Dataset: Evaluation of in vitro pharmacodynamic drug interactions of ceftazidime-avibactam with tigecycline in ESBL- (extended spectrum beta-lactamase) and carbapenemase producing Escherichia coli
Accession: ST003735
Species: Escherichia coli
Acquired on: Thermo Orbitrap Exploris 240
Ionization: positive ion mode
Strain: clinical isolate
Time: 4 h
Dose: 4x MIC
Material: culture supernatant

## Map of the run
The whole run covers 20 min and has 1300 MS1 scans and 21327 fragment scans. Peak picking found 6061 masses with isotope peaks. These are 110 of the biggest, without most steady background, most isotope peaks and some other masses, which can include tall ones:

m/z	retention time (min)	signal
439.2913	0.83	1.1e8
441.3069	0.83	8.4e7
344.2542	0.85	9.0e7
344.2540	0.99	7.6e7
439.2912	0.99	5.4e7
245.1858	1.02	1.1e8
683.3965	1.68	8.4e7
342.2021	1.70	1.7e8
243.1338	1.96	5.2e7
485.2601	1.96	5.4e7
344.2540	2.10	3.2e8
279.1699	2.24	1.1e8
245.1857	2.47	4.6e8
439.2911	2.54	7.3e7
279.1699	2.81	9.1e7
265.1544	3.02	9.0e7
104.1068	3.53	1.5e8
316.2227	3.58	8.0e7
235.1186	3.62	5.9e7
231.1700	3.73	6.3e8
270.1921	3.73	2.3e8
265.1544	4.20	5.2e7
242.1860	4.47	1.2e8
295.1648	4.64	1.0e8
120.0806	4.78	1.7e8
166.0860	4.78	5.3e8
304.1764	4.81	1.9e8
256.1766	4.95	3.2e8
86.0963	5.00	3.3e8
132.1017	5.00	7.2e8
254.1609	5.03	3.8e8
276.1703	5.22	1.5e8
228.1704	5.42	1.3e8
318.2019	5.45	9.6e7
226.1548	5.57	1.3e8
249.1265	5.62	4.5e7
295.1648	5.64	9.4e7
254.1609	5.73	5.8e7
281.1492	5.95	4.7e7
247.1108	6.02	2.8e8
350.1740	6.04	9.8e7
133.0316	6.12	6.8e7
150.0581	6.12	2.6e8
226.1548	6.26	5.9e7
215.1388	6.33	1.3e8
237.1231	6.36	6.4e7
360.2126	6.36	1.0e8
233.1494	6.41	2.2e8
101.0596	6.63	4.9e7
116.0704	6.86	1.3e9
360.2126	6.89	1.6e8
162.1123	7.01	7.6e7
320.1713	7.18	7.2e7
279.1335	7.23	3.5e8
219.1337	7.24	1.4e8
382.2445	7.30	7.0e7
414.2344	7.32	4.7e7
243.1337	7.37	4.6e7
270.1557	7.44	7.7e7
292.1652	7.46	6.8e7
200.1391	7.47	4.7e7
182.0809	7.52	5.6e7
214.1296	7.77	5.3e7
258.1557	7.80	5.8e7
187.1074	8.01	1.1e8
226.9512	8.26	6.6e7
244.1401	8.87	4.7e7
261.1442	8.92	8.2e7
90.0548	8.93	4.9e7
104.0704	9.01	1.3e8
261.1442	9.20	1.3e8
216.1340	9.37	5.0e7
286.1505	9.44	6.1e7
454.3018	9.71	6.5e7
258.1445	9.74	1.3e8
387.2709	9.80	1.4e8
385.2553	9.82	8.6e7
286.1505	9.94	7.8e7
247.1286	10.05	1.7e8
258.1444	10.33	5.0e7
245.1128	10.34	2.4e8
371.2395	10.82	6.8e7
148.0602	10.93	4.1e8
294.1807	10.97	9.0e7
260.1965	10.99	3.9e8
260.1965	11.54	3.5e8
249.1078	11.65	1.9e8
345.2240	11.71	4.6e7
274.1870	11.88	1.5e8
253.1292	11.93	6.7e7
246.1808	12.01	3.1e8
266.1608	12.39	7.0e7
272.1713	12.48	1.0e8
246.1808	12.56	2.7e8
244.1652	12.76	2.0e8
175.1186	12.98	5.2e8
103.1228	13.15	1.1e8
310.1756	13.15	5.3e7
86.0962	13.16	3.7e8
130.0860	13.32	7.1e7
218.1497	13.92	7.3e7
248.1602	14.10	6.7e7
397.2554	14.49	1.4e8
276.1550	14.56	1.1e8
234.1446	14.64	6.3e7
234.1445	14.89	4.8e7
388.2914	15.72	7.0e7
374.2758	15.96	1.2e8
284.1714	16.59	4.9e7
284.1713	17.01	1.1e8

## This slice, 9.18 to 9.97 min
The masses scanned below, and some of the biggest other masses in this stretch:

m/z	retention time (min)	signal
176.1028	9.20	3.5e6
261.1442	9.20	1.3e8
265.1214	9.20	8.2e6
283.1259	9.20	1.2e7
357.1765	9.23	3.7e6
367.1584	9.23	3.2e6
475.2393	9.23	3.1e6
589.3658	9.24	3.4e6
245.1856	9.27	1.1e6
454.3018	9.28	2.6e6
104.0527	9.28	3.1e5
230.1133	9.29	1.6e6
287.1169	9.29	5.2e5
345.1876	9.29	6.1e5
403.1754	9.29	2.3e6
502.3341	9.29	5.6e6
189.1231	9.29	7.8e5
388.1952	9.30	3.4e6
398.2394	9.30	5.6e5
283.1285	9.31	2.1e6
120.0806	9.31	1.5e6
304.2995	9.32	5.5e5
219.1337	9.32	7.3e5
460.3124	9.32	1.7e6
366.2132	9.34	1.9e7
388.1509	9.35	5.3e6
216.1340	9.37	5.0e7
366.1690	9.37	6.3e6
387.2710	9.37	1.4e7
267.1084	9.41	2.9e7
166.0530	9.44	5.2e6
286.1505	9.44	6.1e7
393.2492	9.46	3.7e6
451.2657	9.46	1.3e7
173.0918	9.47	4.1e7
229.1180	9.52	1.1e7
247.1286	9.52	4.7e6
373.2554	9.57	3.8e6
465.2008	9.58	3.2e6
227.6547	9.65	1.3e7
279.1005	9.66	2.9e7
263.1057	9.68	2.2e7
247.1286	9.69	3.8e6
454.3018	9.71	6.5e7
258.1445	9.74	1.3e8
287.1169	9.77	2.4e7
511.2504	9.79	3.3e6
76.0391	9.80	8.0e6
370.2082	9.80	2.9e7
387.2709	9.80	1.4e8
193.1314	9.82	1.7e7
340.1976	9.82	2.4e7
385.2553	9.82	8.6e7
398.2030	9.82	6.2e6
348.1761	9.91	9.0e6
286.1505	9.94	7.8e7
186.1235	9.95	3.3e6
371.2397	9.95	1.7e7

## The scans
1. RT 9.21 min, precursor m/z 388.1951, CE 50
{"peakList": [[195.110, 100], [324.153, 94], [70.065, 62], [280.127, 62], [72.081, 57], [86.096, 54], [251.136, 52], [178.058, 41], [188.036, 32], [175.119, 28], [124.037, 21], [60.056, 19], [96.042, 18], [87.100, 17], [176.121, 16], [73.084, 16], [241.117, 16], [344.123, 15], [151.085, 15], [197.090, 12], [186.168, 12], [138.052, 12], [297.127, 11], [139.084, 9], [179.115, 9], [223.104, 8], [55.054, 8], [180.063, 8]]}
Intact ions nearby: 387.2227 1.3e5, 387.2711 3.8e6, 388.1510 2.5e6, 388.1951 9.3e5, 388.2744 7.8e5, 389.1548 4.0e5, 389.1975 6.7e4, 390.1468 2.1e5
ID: Tentatively CCC(C)C(NC(=O)C1CCCN1)C(=O)NC(Cc1cnc[nH]1)C(=O)O or a related isomer (C17H27N5O4, [M+Na]+). Another ion of the same compound would help confirm this. The spectrum may be mixed.

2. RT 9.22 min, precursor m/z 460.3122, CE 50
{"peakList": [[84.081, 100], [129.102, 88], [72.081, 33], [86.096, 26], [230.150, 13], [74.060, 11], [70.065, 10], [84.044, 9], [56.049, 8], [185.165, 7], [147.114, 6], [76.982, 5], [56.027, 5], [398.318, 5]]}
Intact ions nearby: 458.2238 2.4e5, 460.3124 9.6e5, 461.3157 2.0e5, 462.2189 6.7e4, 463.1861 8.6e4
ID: Assigned ions: 129.102 C6H13N2O+, 84.081 C5H10N+. C21H42N5O6+; most likely C21H41N5O6 as [M+H]+. No structure assigned.
Chance of each structure for C21H41N5O6 [M+H]+:
  CC(C)CC(NC(=O)C(NC(=O)C(N)CCCCN)C(C)C)C(=O)NC(C(=O)O)C(C)O (in silico): 0.08
  CCC(C)C(NC(=O)C(NC(=O)C(N)CCCCN)C(C)C)C(=O)NC(C(=O)O)C(C)O (in silico): 0.03
  not listed: 0.89

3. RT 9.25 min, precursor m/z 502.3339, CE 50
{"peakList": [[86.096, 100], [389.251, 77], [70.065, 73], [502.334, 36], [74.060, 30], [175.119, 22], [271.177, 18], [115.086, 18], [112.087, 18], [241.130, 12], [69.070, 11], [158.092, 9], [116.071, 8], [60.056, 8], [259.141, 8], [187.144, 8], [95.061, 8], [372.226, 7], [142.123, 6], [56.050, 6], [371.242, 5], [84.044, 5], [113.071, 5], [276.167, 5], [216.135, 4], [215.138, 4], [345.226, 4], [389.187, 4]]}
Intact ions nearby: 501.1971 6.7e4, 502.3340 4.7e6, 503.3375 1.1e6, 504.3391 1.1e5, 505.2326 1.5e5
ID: Assigned product ions: 389.251 C16H33N6O5+, 86.096 C5H12N+. C22H44N7O6+; most likely C22H43N7O6 as [M+H]+. No structure assigned.

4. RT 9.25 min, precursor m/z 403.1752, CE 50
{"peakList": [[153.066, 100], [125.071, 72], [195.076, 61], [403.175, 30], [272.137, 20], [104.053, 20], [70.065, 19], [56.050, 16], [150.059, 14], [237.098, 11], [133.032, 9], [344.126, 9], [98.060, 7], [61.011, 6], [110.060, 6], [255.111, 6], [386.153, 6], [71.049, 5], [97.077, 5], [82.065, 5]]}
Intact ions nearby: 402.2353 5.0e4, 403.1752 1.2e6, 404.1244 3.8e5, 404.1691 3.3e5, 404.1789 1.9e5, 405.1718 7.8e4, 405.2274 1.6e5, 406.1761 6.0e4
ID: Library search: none. Candidate ion formulas, none certain: C15H27N6O5S+ 0.32. By mass alone: 153.066 C7H9N2O2+, 125.071 C6H9N2O+, 98.060 C5H8NO+, 70.065 C4H8N+, 56.050 C3H6N+. Often a marker: 70.065 (proline immonium); isomers are possible.

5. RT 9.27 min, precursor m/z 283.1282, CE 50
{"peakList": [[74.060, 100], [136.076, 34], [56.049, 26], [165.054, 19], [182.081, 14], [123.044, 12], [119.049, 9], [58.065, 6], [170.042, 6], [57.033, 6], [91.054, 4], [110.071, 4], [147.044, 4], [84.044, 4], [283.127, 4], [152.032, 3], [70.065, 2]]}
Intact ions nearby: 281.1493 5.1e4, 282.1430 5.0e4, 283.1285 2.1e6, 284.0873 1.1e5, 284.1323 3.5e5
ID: Likely Thr-Tyr, CC(O)C(N)C(=O)NC(Cc1ccc(O)cc1)C(=O)O or a close isomer (C13H18N2O5, [M+H]+). Likely class: Carboxylic acids and derivatives.

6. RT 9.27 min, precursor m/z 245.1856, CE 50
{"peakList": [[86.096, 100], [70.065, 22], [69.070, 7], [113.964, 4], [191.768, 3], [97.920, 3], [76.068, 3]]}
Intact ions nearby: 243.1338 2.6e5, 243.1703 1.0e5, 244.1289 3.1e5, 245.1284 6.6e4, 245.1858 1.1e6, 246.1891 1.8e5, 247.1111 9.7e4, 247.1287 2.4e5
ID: Assigned ions: 86.096 C5H12N+, 70.065 C4H8N+. Tentatively H-Leu-Ile-OH, CCC(C)C(NC(=O)C(N)CC(C)C)C(=O)O or a related isomer (C12H24N2O3, [M+H]+). Likely class: Carboxylic acids and derivatives.

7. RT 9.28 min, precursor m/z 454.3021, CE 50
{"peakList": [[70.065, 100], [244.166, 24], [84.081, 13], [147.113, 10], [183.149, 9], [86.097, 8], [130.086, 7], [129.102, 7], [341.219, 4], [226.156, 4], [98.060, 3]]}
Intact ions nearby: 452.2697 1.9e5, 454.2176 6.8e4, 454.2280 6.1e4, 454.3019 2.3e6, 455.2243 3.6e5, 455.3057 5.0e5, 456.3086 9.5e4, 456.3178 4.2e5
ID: C22H40N5O5+; most likely C22H39N5O5 as [M+H]+. No structure assigned. Likely class: Polypeptides.
Chance of each structure for C22H39N5O5 [M+H]+:
  CCC(C)C(N)C(=O)N1CCCC1C(=O)N1CCCC1C(=O)NC(CCCCN)C(=O)O (in silico): 0.20
  not listed: 0.80

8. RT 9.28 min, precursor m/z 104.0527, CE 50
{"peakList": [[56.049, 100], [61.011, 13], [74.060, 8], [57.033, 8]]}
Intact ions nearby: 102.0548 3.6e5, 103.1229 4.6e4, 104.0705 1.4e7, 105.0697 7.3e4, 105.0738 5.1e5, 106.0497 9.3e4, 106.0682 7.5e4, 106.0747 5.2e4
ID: Assigned product ions: 61.011 C2H5S+, 56.049 C3H6N+. The ion is C4H10NS+. May be an in-source fragment.

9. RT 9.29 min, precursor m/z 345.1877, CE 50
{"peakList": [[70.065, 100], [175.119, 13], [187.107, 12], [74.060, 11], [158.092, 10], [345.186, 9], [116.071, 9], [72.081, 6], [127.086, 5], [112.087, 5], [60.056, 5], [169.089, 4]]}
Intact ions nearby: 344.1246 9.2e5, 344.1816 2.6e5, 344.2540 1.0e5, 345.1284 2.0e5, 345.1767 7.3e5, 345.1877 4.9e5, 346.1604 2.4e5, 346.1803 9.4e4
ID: Assigned ions: 187.107 C8H15N2O3+, 175.119 C6H15N4O2+, 70.065 C4H8N+. C13H25N6O5+; most likely C13H24N6O5 as [M+H]+. No structure assigned.

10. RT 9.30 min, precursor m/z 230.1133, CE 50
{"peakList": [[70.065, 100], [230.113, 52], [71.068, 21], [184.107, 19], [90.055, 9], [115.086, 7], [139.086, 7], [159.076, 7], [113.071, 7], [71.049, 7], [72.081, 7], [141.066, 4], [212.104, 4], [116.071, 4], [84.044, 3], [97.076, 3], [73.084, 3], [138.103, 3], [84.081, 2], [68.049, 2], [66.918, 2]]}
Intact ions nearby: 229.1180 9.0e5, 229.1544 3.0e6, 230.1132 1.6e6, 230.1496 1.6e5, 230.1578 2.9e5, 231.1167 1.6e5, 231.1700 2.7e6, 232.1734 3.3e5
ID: The ion is C9H16N3O4+. Likely class: Carboxylic acids and derivatives.

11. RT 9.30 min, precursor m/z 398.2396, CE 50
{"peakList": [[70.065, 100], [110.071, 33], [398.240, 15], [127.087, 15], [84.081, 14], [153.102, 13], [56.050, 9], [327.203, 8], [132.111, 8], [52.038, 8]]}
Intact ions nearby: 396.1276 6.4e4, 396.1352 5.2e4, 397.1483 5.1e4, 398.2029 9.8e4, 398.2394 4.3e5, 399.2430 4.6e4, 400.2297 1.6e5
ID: Fragments: 110.071 C5H8N3+, 70.065 C4H8N+. C18H32N5O5+; most likely C18H31N5O5 as [M+H]+. No structure assigned. Likely class: Polypeptides.
Chance of each structure for C18H31N5O5 [M+H]+:
  NCCCCC(NC(=O)C1CCCN1C(=O)C1CCCN1C(=O)CN)C(=O)O (in silico): 0.13
  NCCCCC(NC(=O)C1CCCN1C(=O)CNC(=O)C1CCCN1)C(=O)O (in silico): 0.04
  not listed: 0.83

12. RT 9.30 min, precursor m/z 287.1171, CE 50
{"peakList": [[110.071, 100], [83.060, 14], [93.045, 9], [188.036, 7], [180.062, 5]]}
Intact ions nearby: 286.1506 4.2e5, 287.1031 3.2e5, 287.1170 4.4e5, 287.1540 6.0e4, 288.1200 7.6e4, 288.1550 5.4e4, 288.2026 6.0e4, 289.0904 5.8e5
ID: C11H19N4O3S+; most likely C11H18N4O3S as [M+H]+. No structure assigned. Likely class: Carboxylic acids and derivatives. A better scan would help confirm this.
Chance of each structure for C11H18N4O3S [M+H]+:
  Histidylmethionine, CSCCC(NC(=O)C(N)Cc1c[nH]cn1)C(=O)O: 0.29
  methionylhistidine, CSCCC(N)C(=O)NC(Cc1cnc[nH]1)C(=O)O: 0.05
  not listed: 0.66

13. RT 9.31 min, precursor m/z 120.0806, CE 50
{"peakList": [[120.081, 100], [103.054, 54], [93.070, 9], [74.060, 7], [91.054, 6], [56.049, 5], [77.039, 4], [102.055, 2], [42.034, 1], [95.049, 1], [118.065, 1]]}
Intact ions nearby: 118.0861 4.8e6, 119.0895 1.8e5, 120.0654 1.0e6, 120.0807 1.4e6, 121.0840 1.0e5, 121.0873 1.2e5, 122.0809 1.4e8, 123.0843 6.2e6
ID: The ion is C8H10N+. May be an in-source fragment.

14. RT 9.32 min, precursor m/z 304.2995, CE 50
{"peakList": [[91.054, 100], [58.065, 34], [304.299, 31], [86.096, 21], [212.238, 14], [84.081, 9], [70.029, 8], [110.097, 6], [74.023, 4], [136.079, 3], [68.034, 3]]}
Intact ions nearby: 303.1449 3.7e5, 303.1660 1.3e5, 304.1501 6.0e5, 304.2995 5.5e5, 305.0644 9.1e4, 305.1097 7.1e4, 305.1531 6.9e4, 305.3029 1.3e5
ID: Benzododecinium, CCCCCCCCCCCC[N+](C)(C)Cc1ccccc1 or a close isomer (C21H38N, [M]+). Likely class: Benzene and substituted derivatives.

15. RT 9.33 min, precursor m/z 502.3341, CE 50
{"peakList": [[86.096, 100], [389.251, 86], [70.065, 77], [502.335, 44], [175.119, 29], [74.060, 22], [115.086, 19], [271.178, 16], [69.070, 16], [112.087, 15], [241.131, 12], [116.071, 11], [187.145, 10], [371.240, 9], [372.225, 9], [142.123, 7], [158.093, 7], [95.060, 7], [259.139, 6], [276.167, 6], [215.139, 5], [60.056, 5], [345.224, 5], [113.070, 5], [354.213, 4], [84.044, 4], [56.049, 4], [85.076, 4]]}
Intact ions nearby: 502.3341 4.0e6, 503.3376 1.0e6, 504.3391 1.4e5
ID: C22H44N7O6+; most likely C22H43N7O6 as [M+H]+. No structure assigned.

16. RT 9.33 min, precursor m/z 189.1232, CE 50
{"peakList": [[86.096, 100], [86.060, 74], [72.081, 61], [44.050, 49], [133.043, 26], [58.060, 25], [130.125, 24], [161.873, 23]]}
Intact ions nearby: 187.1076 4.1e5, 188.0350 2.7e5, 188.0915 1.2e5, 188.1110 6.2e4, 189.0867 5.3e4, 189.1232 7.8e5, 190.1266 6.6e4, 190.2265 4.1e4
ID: The ion is C8H17N2O3+. Likely class: Carboxylic acids and derivatives.

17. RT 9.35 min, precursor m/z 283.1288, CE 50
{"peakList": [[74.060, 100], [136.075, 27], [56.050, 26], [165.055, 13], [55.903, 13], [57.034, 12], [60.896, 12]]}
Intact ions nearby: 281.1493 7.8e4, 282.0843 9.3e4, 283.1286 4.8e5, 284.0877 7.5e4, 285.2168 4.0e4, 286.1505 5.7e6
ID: C13H19N2O5+; most likely C13H18N2O5 as [M+H]+. No structure assigned. Likely class: Carboxylic acids and derivatives.
Chance of each structure for C13H18N2O5 [M+H]+:
  Thr-Tyr, CC(O)C(N)C(=O)NC(Cc1ccc(O)cc1)C(=O)O: 0.49
  not listed: 0.51

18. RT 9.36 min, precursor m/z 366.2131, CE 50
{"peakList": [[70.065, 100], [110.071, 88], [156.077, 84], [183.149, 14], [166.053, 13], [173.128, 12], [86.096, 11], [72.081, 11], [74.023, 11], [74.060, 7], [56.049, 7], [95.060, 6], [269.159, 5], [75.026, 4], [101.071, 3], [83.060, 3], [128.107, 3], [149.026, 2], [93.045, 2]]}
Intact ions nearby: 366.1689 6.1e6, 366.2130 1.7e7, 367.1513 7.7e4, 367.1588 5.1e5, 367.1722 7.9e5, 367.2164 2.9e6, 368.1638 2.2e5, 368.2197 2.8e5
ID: Appears at about the same time as scan 1, and together they fit one molecule, C17H27N5O4, as [M+Na]+ there and [M+H]+ here. Tentatively CCC(C)C(NC(=O)C1CCCN1)C(=O)NC(Cc1cnc[nH]1)C(=O)O or a related isomer (C17H27N5O4, [M+H]+).
Chance of each structure for C17H27N5O4 [M+H]+:
  CCC(C)C(NC(=O)C1CCCN1)C(=O)NC(Cc1cnc[nH]1)C(=O)O: 0.18
  CC(C)CC(NC(=O)C1CCCN1)C(=O)NC(Cc1cnc[nH]1)C(=O)O: 0.08
  not listed: 0.74

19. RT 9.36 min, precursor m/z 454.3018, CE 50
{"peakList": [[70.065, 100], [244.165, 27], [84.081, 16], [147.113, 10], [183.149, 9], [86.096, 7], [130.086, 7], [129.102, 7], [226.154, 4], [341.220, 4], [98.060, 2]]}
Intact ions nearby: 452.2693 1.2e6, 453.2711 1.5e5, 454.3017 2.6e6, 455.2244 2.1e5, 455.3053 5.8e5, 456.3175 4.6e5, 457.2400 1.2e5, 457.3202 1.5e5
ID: C22H40N5O5+; most likely C22H39N5O5 as [M+H]+. No structure assigned. Likely class: Polypeptides.
Chance of each structure for C22H39N5O5 [M+H]+:
  CCC(C)C(N)C(=O)N1CCCC1C(=O)N1CCCC1C(=O)NC(CCCCN)C(=O)O (in silico): 0.20
  not listed: 0.80

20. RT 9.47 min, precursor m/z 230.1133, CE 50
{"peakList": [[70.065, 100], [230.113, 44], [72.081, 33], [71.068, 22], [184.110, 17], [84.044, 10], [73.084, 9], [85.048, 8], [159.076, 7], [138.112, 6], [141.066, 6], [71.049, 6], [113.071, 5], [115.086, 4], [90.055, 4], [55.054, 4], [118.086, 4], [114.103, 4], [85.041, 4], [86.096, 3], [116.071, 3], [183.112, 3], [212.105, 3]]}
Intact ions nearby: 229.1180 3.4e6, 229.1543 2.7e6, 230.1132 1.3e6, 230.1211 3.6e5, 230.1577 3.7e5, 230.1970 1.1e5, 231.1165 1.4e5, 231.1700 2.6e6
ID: C9H16N3O4+; most likely C9H15N3O4 as [M+H]+. No structure assigned.

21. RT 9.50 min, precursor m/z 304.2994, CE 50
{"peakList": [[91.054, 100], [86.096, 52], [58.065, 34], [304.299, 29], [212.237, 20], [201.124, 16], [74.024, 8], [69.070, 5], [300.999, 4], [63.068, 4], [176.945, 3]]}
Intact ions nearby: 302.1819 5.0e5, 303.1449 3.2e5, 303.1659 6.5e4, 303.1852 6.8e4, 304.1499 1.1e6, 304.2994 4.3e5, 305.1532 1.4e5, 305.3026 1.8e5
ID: Benzododecinium, CCCCCCCCCCCC[N+](C)(C)Cc1ccccc1 or a close isomer (C21H38N, [M]+). Likely class: Benzene and substituted derivatives.

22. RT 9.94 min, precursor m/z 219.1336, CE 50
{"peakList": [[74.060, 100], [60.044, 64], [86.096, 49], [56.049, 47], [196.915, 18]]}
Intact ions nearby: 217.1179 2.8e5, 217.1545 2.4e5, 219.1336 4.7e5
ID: Fragments: 86.096 C5H12N+, 74.060 C3H8NO+, 60.044 C2H6NO+, 56.049 C3H6N+. C9H19N2O4+; most likely C9H18N2O4 as [M+H]+. No structure assigned. Likely class: Carboxylic acids and derivatives.

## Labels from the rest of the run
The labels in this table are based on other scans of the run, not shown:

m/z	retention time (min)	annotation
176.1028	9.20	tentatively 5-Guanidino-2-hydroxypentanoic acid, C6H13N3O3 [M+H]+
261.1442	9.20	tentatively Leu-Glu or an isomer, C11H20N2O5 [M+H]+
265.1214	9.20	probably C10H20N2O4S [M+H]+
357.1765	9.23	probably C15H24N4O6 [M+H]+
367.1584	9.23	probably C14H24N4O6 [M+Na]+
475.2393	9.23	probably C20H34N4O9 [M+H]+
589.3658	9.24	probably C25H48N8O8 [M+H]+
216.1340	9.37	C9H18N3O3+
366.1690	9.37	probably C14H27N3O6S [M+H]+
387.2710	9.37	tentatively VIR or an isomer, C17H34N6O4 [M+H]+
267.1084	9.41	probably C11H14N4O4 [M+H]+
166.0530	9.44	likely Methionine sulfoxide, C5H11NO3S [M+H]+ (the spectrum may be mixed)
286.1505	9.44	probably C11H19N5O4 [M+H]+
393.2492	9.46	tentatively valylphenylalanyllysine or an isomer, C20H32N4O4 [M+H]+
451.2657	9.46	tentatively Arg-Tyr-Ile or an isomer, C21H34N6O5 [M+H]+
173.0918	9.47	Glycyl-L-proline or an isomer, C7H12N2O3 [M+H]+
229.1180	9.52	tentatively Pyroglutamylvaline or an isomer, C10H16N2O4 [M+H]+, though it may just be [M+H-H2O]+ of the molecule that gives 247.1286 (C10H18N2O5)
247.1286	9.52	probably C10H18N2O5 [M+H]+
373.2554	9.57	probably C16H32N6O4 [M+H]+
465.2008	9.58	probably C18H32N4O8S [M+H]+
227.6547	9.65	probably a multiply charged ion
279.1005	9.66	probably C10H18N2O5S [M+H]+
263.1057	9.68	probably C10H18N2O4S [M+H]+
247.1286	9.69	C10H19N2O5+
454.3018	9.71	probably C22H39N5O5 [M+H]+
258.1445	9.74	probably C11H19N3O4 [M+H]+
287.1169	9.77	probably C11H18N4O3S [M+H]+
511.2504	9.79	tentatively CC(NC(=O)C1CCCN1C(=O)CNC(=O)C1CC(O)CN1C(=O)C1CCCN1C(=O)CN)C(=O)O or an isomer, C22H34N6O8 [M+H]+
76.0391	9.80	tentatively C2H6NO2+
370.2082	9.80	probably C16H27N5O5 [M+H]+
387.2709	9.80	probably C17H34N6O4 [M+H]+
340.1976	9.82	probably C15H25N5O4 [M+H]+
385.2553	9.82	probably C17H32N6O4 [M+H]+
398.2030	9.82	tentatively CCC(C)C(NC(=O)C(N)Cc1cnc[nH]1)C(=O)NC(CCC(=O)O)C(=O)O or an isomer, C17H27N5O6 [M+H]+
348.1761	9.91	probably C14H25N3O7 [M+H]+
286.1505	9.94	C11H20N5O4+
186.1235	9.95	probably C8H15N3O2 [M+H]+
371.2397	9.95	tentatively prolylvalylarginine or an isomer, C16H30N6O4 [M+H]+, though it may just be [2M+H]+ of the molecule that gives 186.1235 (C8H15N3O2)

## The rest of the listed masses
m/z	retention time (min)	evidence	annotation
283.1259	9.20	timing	probably [M+Na]+ of the molecule that gives 261.1442 (tentatively Leu-Glu or an isomer)
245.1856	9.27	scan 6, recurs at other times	tentatively H-Leu-Ile-OH or an isomer, C12H24N2O3 [M+H]+ (perhaps background, or a peak's tail)
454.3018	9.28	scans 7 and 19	probably C22H39N5O5 [M+H]+
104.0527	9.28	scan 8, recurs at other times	C4H10NS+ (perhaps background, or a peak's tail)
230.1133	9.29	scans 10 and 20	probably C9H15N3O4 [M+H]+
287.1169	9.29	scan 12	probably C11H18N4O3S [M+H]+
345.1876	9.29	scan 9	probably C13H24N6O5 [M+H]+
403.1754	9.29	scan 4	not assigned
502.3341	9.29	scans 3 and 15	probably C22H43N7O6 [M+H]+
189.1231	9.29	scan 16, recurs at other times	C8H17N2O3+ (perhaps background, or a peak's tail)
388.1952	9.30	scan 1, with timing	probably [M+Na]+ of the molecule that gives 366.2132 (C17H27N5O4)
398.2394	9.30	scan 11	probably C18H31N5O5 [M+H]+
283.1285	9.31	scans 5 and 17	likely Thr-Tyr or an isomer, C13H18N2O5 [M+H]+
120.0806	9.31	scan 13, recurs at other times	C8H10N+ (perhaps background, or a peak's tail)
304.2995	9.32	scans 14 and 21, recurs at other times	Benzododecinium or an isomer, C21H38N [M]+, usually a lab contaminant (perhaps background, or a peak's tail)
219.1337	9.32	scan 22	probably C9H18N2O4 [M+H]+
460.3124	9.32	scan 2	probably C21H41N5O6 [M+H]+
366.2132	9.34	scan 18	tentatively CCC(C)C(NC(=O)C1CCCN1)C(=O)NC(Cc1cnc[nH]1)C(=O)O or an isomer, C17H27N5O4 [M+H]+
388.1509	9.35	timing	probably [M+Na]+ of the molecule that gives 366.1690 (C14H27N3O6S)
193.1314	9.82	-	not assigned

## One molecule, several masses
- At 9.20 min, 2 masses probably come from one molecule, tentatively Leu-Glu or an isomer (C11H20N2O5): 261.1442 [M+H]+ and 283.1259 [M+Na]+.
- At 9.34 min, 2 masses probably come from one molecule, tentatively CCC(C)C(NC(=O)C1CCCN1)C(=O)NC(Cc1cnc[nH]1)C(=O)O or an isomer (C17H27N5O4): 366.2132 [M+H]+ and 388.1952 [M+Na]+.
- At 9.37 min, 2 masses probably come from one molecule, C14H27N3O6S: 366.1690 [M+H]+ and 388.1509 [M+Na]+.